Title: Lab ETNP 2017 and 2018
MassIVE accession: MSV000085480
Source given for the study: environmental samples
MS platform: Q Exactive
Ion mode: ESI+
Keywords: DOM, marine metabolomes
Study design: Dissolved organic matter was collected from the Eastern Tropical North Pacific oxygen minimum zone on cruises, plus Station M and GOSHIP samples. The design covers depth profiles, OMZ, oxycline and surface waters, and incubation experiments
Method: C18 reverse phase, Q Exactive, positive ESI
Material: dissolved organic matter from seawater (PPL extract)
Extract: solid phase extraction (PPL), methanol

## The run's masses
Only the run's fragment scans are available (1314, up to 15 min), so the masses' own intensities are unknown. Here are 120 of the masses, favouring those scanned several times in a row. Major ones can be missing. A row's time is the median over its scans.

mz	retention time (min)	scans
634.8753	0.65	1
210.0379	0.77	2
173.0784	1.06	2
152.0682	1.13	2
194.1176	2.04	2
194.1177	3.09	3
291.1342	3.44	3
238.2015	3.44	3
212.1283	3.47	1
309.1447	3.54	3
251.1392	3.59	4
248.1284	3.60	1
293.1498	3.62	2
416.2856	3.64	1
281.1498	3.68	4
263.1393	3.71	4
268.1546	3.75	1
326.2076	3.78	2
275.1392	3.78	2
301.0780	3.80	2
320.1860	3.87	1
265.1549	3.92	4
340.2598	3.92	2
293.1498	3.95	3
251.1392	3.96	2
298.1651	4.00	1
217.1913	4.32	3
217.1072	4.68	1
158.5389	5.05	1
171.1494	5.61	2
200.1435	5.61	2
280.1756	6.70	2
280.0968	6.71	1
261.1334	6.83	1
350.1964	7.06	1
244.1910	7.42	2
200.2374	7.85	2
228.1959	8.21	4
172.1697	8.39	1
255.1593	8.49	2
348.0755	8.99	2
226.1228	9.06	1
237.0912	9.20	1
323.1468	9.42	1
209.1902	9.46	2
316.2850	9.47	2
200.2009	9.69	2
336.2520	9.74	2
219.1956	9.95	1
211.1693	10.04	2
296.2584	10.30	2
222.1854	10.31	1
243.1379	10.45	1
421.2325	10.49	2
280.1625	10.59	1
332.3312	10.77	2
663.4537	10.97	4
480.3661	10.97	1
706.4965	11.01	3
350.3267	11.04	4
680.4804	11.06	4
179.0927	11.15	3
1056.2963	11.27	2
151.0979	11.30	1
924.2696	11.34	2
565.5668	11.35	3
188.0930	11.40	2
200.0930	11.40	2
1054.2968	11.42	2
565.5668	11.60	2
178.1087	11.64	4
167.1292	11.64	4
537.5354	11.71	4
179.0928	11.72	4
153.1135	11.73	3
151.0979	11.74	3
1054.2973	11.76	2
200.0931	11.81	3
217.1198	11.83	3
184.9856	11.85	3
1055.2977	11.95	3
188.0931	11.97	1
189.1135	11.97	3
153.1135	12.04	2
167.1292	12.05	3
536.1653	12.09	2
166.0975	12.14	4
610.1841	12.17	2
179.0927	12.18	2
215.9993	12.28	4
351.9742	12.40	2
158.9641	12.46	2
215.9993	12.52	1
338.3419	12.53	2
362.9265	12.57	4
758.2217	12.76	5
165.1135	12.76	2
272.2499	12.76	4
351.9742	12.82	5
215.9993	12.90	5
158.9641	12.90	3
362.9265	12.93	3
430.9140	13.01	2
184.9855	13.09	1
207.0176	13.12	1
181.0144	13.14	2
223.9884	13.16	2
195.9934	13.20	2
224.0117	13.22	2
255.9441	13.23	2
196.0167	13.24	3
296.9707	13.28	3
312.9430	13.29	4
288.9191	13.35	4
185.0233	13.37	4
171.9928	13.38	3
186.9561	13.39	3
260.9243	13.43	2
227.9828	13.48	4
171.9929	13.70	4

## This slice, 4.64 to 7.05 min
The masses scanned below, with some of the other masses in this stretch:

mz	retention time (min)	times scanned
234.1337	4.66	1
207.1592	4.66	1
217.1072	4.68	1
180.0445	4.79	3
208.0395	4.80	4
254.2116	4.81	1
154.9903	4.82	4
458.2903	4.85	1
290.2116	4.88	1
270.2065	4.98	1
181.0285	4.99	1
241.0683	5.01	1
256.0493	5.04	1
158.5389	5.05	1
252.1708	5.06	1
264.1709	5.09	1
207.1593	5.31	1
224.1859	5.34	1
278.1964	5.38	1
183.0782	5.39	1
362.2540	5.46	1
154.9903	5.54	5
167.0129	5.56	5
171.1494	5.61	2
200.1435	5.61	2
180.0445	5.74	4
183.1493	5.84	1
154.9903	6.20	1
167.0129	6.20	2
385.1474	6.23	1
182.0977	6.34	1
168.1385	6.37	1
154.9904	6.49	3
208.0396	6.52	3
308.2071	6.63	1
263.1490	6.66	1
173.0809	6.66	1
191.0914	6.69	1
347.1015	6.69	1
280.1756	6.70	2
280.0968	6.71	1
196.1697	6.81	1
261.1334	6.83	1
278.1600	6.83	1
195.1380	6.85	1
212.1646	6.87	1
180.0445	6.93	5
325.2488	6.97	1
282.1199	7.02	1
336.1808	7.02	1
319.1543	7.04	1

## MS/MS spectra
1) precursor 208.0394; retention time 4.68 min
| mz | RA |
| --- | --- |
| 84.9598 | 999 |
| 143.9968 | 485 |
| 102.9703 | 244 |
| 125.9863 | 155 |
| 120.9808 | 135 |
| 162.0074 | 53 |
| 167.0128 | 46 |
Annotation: Probably not a sample metabolite as such: calcium adduct ion, CaC7H10N3O2+. (p = 0.80)

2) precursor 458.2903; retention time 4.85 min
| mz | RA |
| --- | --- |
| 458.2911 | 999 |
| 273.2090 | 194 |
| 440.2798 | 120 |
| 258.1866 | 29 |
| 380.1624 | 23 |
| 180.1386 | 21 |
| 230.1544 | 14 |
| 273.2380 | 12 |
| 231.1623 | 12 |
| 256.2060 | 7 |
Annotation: Best ion formula, uncertain: C27H40NO5+. (p = 0.62).
Assigned peaks:
  458.2911: C27H40NO5+ (precursor)
  440.2798: C27H38NO4+ loss of H2O
  273.2090: C18H27NO+•
  230.1544: C15H20NO+
  180.1386: C11H18NO+

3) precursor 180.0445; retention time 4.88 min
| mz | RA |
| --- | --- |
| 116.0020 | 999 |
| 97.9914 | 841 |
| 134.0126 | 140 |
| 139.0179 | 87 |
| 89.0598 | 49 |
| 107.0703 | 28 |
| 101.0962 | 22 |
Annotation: Probably not a sample metabolite as such: calcium adduct ion, CaC6H10N3O+. (p = 0.90)

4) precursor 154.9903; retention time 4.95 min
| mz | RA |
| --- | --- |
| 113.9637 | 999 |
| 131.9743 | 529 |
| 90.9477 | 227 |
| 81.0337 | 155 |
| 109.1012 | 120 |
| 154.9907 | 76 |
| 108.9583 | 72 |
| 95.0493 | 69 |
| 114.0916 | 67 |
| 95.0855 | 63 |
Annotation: Probably not a sample metabolite as such: iron adduct ion, FeC4H7N2O+. (p = 0.92)

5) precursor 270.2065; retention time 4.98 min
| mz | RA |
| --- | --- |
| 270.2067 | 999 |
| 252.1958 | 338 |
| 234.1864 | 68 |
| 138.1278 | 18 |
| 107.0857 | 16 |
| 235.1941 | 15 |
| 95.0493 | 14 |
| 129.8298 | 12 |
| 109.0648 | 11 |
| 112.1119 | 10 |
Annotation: The ion is C15H28NO3+. (p = 1.00).
Assigned peaks:
  270.2067: C15H28NO3+ (precursor)
  252.1958: C15H26NO2+ loss of H2O
  234.1864: C15H24NO+ loss of 2 H2O
  138.1278: C9H16N+
  107.0857: C8H11+
  95.0493: C6H7O+

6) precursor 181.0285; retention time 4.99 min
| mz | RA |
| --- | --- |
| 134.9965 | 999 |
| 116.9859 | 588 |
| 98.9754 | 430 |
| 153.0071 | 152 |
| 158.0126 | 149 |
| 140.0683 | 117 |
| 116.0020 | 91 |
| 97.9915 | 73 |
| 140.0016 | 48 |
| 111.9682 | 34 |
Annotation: Probably not a sample metabolite as such: calcium adduct ion, CaC6H9N2O2+. (p = 0.89)

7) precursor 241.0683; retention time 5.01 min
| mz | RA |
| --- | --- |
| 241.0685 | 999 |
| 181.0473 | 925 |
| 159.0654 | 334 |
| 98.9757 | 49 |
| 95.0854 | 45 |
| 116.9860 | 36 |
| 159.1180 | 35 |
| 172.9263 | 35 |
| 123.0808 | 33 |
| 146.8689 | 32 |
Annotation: Likely triacetin, CC(=O)OCC(COC(C)=O)OC(C)=O (C9H14O6, [M+Na]+). (p = 0.88).
Assigned peaks:
  241.0685: C9H14NaO6+ (precursor)
  181.0473: C7H10NaO4+ loss of C2H4O2
  159.0654: C7H11O4+ loss of C2H3NaO2
  95.0854: C7H11+
Chance of each structure for C9H14O6 [M+Na]+:
  88% triacetin, CC(=O)OCC(COC(C)=O)OC(C)=O
  12% not listed

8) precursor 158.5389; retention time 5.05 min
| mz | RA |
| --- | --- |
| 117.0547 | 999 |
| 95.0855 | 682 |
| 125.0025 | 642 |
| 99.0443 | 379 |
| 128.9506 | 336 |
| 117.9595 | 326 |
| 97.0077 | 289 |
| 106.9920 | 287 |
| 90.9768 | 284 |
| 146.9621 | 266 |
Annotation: Reads as inorganic or metal-containing ion. (p = 0.80)

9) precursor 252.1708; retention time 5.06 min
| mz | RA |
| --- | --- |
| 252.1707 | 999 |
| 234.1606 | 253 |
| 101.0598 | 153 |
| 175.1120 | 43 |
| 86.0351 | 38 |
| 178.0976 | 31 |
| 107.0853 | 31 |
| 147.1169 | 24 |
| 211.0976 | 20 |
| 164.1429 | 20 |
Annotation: Likely formula C13H21N3O2 ([M+H]+, ion C13H22N3O2+). (p = 0.95).
Assigned peaks:
  252.1707: C13H22N3O2+ (precursor)
  234.1606: C13H20N3O+ loss of H2O
  178.0976: C9H12N3O+ loss of C4H10O
  175.1120: C12H15O+ loss of CH7N3O
  164.1429: C11H18N+ loss of C2H4N2O2
  147.1169: C11H15+
  107.0853: C8H11+
  101.0598: C5H9O2+

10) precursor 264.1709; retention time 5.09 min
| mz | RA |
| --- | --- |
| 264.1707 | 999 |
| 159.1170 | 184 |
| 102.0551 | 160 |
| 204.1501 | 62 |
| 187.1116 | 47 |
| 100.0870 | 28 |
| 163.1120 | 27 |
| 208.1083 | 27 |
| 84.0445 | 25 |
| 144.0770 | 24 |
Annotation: The ion is C14H22N3O2+. Another ion of the same compound would help confirm this. (p = 0.95).
Assigned peaks:
  264.1707: C14H22N3O2+ (precursor)
  208.1083: C10H14N3O2+ loss of C4H8
  204.1501: C12H18N3+ loss of C2H4O2
  187.1116: C13H15O+ loss of CH7N3O
  163.1120: C11H15O+
  159.1170: C12H15+
  144.0770: C5H10N3O2+
  102.0551: C4H8NO2+
  100.0870: C4H10N3+
  84.0445: C4H6NO+

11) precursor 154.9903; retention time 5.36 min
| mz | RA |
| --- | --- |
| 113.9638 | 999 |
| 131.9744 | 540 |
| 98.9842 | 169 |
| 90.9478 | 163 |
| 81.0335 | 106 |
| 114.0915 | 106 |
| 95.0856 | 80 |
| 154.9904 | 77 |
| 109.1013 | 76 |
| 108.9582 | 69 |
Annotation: Probably not a sample metabolite as such: iron adduct ion, FeC4H7N2O+. (p = 0.92)

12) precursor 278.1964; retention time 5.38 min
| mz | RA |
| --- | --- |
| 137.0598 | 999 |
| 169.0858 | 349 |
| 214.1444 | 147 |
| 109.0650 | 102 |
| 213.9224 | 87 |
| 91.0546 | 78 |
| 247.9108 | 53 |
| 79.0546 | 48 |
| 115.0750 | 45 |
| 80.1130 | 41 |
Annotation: Best ion formula, uncertain: C13H28NO5+. Another ion of the same compound would help confirm this. (p = 0.84).
Assigned peaks:
  214.1444: C11H20NO3+
  137.0598: C8H9O2+
  115.0750: C6H11O2+
  109.0650: C7H9O+
  91.0546: C7H7+
  79.0546: C6H7+

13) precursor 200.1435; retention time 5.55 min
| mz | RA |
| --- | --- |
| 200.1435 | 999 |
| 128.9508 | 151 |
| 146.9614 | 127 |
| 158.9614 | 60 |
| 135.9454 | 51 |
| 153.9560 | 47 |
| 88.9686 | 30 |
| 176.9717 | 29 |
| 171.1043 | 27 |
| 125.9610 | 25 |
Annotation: Reads as inorganic or metal-containing ion. (p = 0.80)

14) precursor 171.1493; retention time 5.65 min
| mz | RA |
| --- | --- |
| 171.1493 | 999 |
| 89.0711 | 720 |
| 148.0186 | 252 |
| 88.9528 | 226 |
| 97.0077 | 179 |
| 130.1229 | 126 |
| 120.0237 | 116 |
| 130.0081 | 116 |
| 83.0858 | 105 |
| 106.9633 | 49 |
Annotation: Likely formula C9H18N2O ([M+H]+, ion C9H19N2O+). A better scan would help confirm this. (p = 0.89).
Assigned peaks:
  171.1493: C9H19N2O+ (precursor)
  130.1229: C7H16NO+ loss of C2H3N
  89.0711: C3H9N2O+ loss of C6H10
  83.0858: C6H11+ loss of C3H8N2O

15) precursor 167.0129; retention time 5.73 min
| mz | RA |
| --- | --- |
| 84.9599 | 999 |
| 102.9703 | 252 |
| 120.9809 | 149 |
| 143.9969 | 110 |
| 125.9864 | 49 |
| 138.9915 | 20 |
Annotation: Reads as inorganic or metal-containing ion. (p = 0.80)

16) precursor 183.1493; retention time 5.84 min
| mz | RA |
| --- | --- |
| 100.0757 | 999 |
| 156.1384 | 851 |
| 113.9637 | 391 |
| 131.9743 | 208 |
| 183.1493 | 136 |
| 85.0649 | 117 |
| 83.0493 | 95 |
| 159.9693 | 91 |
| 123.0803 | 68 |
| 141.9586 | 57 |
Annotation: Likely formula C10H18N2O ([M+H]+, ion C10H19N2O+). (p = 0.94).
Assigned peaks:
  183.1493: C10H19N2O+ (precursor)
  156.1384: C9H18NO+ loss of HCN
  123.0803: C8H11O+ loss of C2H8N2
  100.0757: C5H10NO+ loss of C5H9N
  85.0649: C5H9O+ loss of C5H10N2
  83.0493: C5H7O+

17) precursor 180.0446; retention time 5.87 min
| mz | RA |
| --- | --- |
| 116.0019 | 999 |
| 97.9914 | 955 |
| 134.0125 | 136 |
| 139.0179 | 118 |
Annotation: Probably not a sample metabolite as such: calcium adduct ion, CaC6H10N3O+. (p = 0.90)

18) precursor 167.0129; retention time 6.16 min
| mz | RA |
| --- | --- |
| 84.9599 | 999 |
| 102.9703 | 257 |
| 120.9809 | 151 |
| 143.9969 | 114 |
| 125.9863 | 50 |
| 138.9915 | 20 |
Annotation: Reads as inorganic or metal-containing ion. (p = 0.80)

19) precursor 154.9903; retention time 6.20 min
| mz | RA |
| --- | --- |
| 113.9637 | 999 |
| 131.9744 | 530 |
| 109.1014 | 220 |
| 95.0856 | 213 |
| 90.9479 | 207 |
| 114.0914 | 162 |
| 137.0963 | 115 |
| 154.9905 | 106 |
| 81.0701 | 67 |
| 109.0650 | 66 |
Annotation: Probably not a sample metabolite as such: iron adduct ion, FeC4H7N2O+. (p = 0.92)

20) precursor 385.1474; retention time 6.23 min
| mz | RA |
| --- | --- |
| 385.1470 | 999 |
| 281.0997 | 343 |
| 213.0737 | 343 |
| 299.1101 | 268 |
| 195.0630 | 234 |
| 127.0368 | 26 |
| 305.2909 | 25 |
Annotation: Tentatively CC(O)CC(=O)OC(C)CC(=O)OC(C)CC(=O)OC(C)CC(=O)O (C16H26O9, [M+Na]+). (p = 0.62). Class: Carboxylic acids and derivatives.
Assigned peaks:
  385.1470: C16H26NaO9+ (precursor)
  299.1101: C12H20NaO7+ loss of C4H6O2
  281.0997: C12H18NaO6+
  213.0737: C8H14NaO5+
  195.0630: C8H12NaO4+
  127.0368: C4H8NaO3+
Chance of each structure for C16H26O9 [M+Na]+:
  62% CC(O)CC(=O)OC(C)CC(=O)OC(C)CC(=O)OC(C)CC(=O)O
  38% not listed

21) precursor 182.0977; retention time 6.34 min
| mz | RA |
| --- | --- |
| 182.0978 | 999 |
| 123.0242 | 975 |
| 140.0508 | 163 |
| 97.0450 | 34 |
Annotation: Likely formula C10H12FNO ([M+H]+, ion C10H13FNO+). (p = 0.97). Class: Benzene and substituted derivatives.
Assigned peaks:
  182.0978: C10H13FNO+ (precursor)
  140.0508: C7H7FNO+ loss of C3H6
  123.0242: C7H4FO+ loss of C3H9N

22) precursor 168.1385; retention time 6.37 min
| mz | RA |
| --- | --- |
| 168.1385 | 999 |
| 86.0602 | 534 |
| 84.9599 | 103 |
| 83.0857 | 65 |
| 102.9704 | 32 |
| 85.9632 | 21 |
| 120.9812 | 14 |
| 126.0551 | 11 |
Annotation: Likely formula C10H17NO ([M+H]+, ion C10H18NO+). (p = 0.74).
Assigned peaks:
  168.1385: C10H18NO+ (precursor)
  86.0602: C4H8NO+ loss of C6H10
  83.0857: C6H11+ loss of C4H7NO
Chance of each structure for C10H17NO [M+H]+:
  12% 1-Cyclohexylpyrrolidin-2-one, O=C1CCCN1C1CCCCC1
  88% not listed

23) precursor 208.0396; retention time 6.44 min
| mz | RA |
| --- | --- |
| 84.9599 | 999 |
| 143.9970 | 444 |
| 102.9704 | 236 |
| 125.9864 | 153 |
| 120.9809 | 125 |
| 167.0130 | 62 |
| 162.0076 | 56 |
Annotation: Probably not a sample metabolite as such: calcium adduct ion, CaC7H10N3O2+. (p = 0.80)

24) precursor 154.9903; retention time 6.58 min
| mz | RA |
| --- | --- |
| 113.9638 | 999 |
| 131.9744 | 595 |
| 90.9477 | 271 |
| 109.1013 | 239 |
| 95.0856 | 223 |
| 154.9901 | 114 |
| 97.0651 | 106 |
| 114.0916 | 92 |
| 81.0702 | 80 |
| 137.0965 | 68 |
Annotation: Probably not a sample metabolite as such: iron adduct ion, FeC4H7N2O+. (p = 0.92)

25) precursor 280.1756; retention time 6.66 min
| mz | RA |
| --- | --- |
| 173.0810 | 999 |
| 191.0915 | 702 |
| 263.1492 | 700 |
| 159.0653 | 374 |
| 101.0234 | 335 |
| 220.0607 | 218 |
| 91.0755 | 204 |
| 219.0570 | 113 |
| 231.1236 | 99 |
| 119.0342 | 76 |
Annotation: Likely formula C12H22O6 ([M+NH4]+, ion C12H26NO6+). (p = 0.99).
Assigned peaks:
  263.1492: C12H23O6+ loss of NH3
  231.1236: C11H19O5+
  191.0915: C8H15O5+ loss of C4H11NO
  119.0342: C4H7O4+
  101.0234: C4H5O3+
  91.0755: C4H11O2+
Chance of each structure for C12H22O6 [M+NH4]+:
  15% bis(2-methoxypropyl) butanedioate, COC(C)COC(=O)CCC(=O)OCC(C)OC
  13% bis(3-methoxypropyl) butanedioate, COCCCOC(=O)CCC(=O)OCCCOC (in silico)
  3% bis(2-methoxypropyl) 2-methylpropanedioate, COC(C)COC(=O)C(C)C(=O)OCC(C)OC
  3% bis(1-methoxypropan-2-yl) butanedioate, COCC(C)OC(=O)CCC(=O)OC(C)COC (in silico)
  66% not listed

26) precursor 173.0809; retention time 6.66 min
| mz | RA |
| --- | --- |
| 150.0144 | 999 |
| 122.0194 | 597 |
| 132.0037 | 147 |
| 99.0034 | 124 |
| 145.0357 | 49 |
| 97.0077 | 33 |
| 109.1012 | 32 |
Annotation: The ion is C8H13O4+. Another ion of the same compound would help confirm this. Much of the strong signal is not assigned to this ion.

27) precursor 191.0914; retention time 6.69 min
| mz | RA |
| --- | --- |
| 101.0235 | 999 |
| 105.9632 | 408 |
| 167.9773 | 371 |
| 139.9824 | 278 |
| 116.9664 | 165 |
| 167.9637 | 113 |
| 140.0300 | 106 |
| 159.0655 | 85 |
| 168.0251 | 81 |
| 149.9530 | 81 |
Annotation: Likely formula C8H14O5 ([M+H]+, ion C8H15O5+). Much of the strong signal is not assigned to this ion.

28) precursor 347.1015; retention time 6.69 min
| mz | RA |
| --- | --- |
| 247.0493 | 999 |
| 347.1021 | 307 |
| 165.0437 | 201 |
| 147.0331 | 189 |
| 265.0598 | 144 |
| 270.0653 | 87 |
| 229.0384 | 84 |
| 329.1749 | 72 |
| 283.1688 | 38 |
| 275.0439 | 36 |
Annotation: Probably not a sample metabolite as such: calcium adduct ion, CaC13H23O8+. (p = 0.56)

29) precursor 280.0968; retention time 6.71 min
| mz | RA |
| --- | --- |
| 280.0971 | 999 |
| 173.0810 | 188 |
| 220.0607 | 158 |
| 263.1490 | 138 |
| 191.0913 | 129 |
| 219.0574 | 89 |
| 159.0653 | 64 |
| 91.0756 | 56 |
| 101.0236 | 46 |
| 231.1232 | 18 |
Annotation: Best ion formula, uncertain: C18H16OP+. What was isolated is the M+1 isotope of that ion.

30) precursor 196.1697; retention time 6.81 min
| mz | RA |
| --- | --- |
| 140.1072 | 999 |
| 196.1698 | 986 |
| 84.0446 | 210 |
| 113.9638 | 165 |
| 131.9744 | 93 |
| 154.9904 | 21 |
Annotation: Likely formula C12H21NO ([M+H]+, ion C12H22NO+). (p = 0.77).
Assigned peaks:
  196.1698: C12H22NO+ (precursor)
  140.1072: C8H14NO+ loss of C4H8
  84.0446: C4H6NO+

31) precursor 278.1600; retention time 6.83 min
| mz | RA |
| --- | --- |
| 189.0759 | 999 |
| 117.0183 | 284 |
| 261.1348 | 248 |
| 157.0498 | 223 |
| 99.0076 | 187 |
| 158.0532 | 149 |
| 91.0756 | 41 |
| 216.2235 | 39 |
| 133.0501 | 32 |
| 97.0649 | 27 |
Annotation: Likely formula C12H20O6 ([M+NH4]+, ion C12H24NO6+). (p = 0.86).
Assigned peaks:
  189.0759: C8H13O5+ loss of C4H11NO
  117.0183: C4H5O4+
  99.0076: C4H3O3+
  91.0756: C4H11O2+

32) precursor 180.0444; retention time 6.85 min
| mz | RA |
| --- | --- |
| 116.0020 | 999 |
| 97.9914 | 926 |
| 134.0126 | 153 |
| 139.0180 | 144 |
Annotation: Probably not a sample metabolite as such: calcium adduct ion, CaC6H10N3O+. (p = 0.90)

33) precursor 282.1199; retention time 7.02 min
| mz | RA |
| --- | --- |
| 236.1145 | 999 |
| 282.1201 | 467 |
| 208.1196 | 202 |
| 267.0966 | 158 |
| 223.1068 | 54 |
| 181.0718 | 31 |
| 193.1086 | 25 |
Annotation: Likely formula C11H15N5O4 ([M+H]+, ion C11H16N5O4+). (p = 0.96).
Assigned peaks:
  282.1201: C11H16N5O4+ (precursor)
  267.0966: C10H13N5O4+•
  236.1145: C10H14N5O2+ loss of CH2O2
  208.1196: C9H14N5O+ loss of C2H2O3

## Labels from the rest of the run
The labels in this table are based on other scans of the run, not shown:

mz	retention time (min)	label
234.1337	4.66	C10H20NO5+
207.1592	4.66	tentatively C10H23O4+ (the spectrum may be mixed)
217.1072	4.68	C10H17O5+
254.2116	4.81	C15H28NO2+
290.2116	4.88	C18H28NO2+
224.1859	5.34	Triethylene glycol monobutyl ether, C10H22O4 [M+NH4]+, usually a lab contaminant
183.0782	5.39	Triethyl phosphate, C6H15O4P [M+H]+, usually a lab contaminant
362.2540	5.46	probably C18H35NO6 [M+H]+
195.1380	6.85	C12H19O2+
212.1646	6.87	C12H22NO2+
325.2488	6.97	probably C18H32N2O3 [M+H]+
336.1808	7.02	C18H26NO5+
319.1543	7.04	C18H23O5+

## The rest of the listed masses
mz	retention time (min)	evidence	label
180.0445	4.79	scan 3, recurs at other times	probably a calcium adduct ion (perhaps background, or a peak's tail)
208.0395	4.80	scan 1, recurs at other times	probably a calcium adduct ion (perhaps background, or a peak's tail)
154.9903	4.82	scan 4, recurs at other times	probably an iron adduct ion (perhaps background, or a peak's tail)
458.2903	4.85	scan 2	tentatively C27H40NO5+
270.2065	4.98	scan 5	C15H28NO3+
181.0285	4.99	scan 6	probably a calcium adduct ion
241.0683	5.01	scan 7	likely triacetin, C9H14O6 [M+Na]+
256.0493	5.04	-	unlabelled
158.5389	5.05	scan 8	probably an inorganic or metal-containing ion
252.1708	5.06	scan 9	probably C13H21N3O2 [M+H]+
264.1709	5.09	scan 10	probably C14H22N3O2+
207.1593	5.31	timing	probably [M+H]+ of the molecule that gives 224.1859 (Triethylene glycol monobutyl ether), usually a lab contaminant
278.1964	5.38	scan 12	tentatively C13H28NO5+
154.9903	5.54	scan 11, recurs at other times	probably an iron adduct ion (perhaps background, or a peak's tail)
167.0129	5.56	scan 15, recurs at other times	probably an inorganic or metal-containing ion (perhaps background, or a peak's tail)
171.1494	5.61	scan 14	probably C9H18N2O [M+H]+
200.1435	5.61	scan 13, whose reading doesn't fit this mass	unlabelled
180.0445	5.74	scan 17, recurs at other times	probably a calcium adduct ion (perhaps background, or a peak's tail)
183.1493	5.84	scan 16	probably C10H18N2O [M+H]+
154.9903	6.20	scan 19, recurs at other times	probably an iron adduct ion (perhaps background, or a peak's tail)
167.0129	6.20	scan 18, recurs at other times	probably an inorganic or metal-containing ion (perhaps background, or a peak's tail)
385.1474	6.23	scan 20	tentatively CC(O)CC(=O)OC(C)CC(=O)OC(C)CC(=O)OC(C)CC(=O)O, C16H26O9 [M+Na]+
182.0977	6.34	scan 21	probably C10H12FNO [M+H]+
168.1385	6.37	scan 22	probably C10H17NO [M+H]+
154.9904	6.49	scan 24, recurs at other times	probably an iron adduct ion (perhaps background, or a peak's tail)
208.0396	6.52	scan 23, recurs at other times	probably a calcium adduct ion (perhaps background, or a peak's tail)
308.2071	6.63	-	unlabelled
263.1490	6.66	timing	probably [M+H]+ of the molecule that gives 280.1756 (C12H22O6)
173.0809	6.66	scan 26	probably C8H13O4+ (the spectrum may be mixed)
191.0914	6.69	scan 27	probably C8H14O5 [M+H]+ (the spectrum may be mixed)
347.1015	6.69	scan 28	probably a calcium adduct ion
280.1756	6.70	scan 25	probably C12H22O6 [M+NH4]+
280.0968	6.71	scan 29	perhaps an isotope peak of C18H16OP+
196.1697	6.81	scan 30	probably C12H21NO [M+H]+
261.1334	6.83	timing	probably [M+H]+ of the molecule that gives 278.1600 (C12H20O6)
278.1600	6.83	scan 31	probably C12H20O6 [M+NH4]+
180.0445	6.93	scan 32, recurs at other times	probably a calcium adduct ion (perhaps background, or a peak's tail)
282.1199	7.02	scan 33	probably C11H15N5O4 [M+H]+

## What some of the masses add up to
- At 5.34 min, 2 masses probably come from one molecule, Triethylene glycol monobutyl ether (C10H22O4), usually a lab contaminant: 224.1859 [M+NH4]+ and 207.1593 [M+H]+.
- At 6.70 min, 2 masses probably come from one molecule, C12H22O6: 280.1756 [M+NH4]+ and 263.1490 [M+H]+.
- At 6.83 min, 2 masses probably come from one molecule, C12H20O6: 278.1600 [M+NH4]+ and 261.1334 [M+H]+.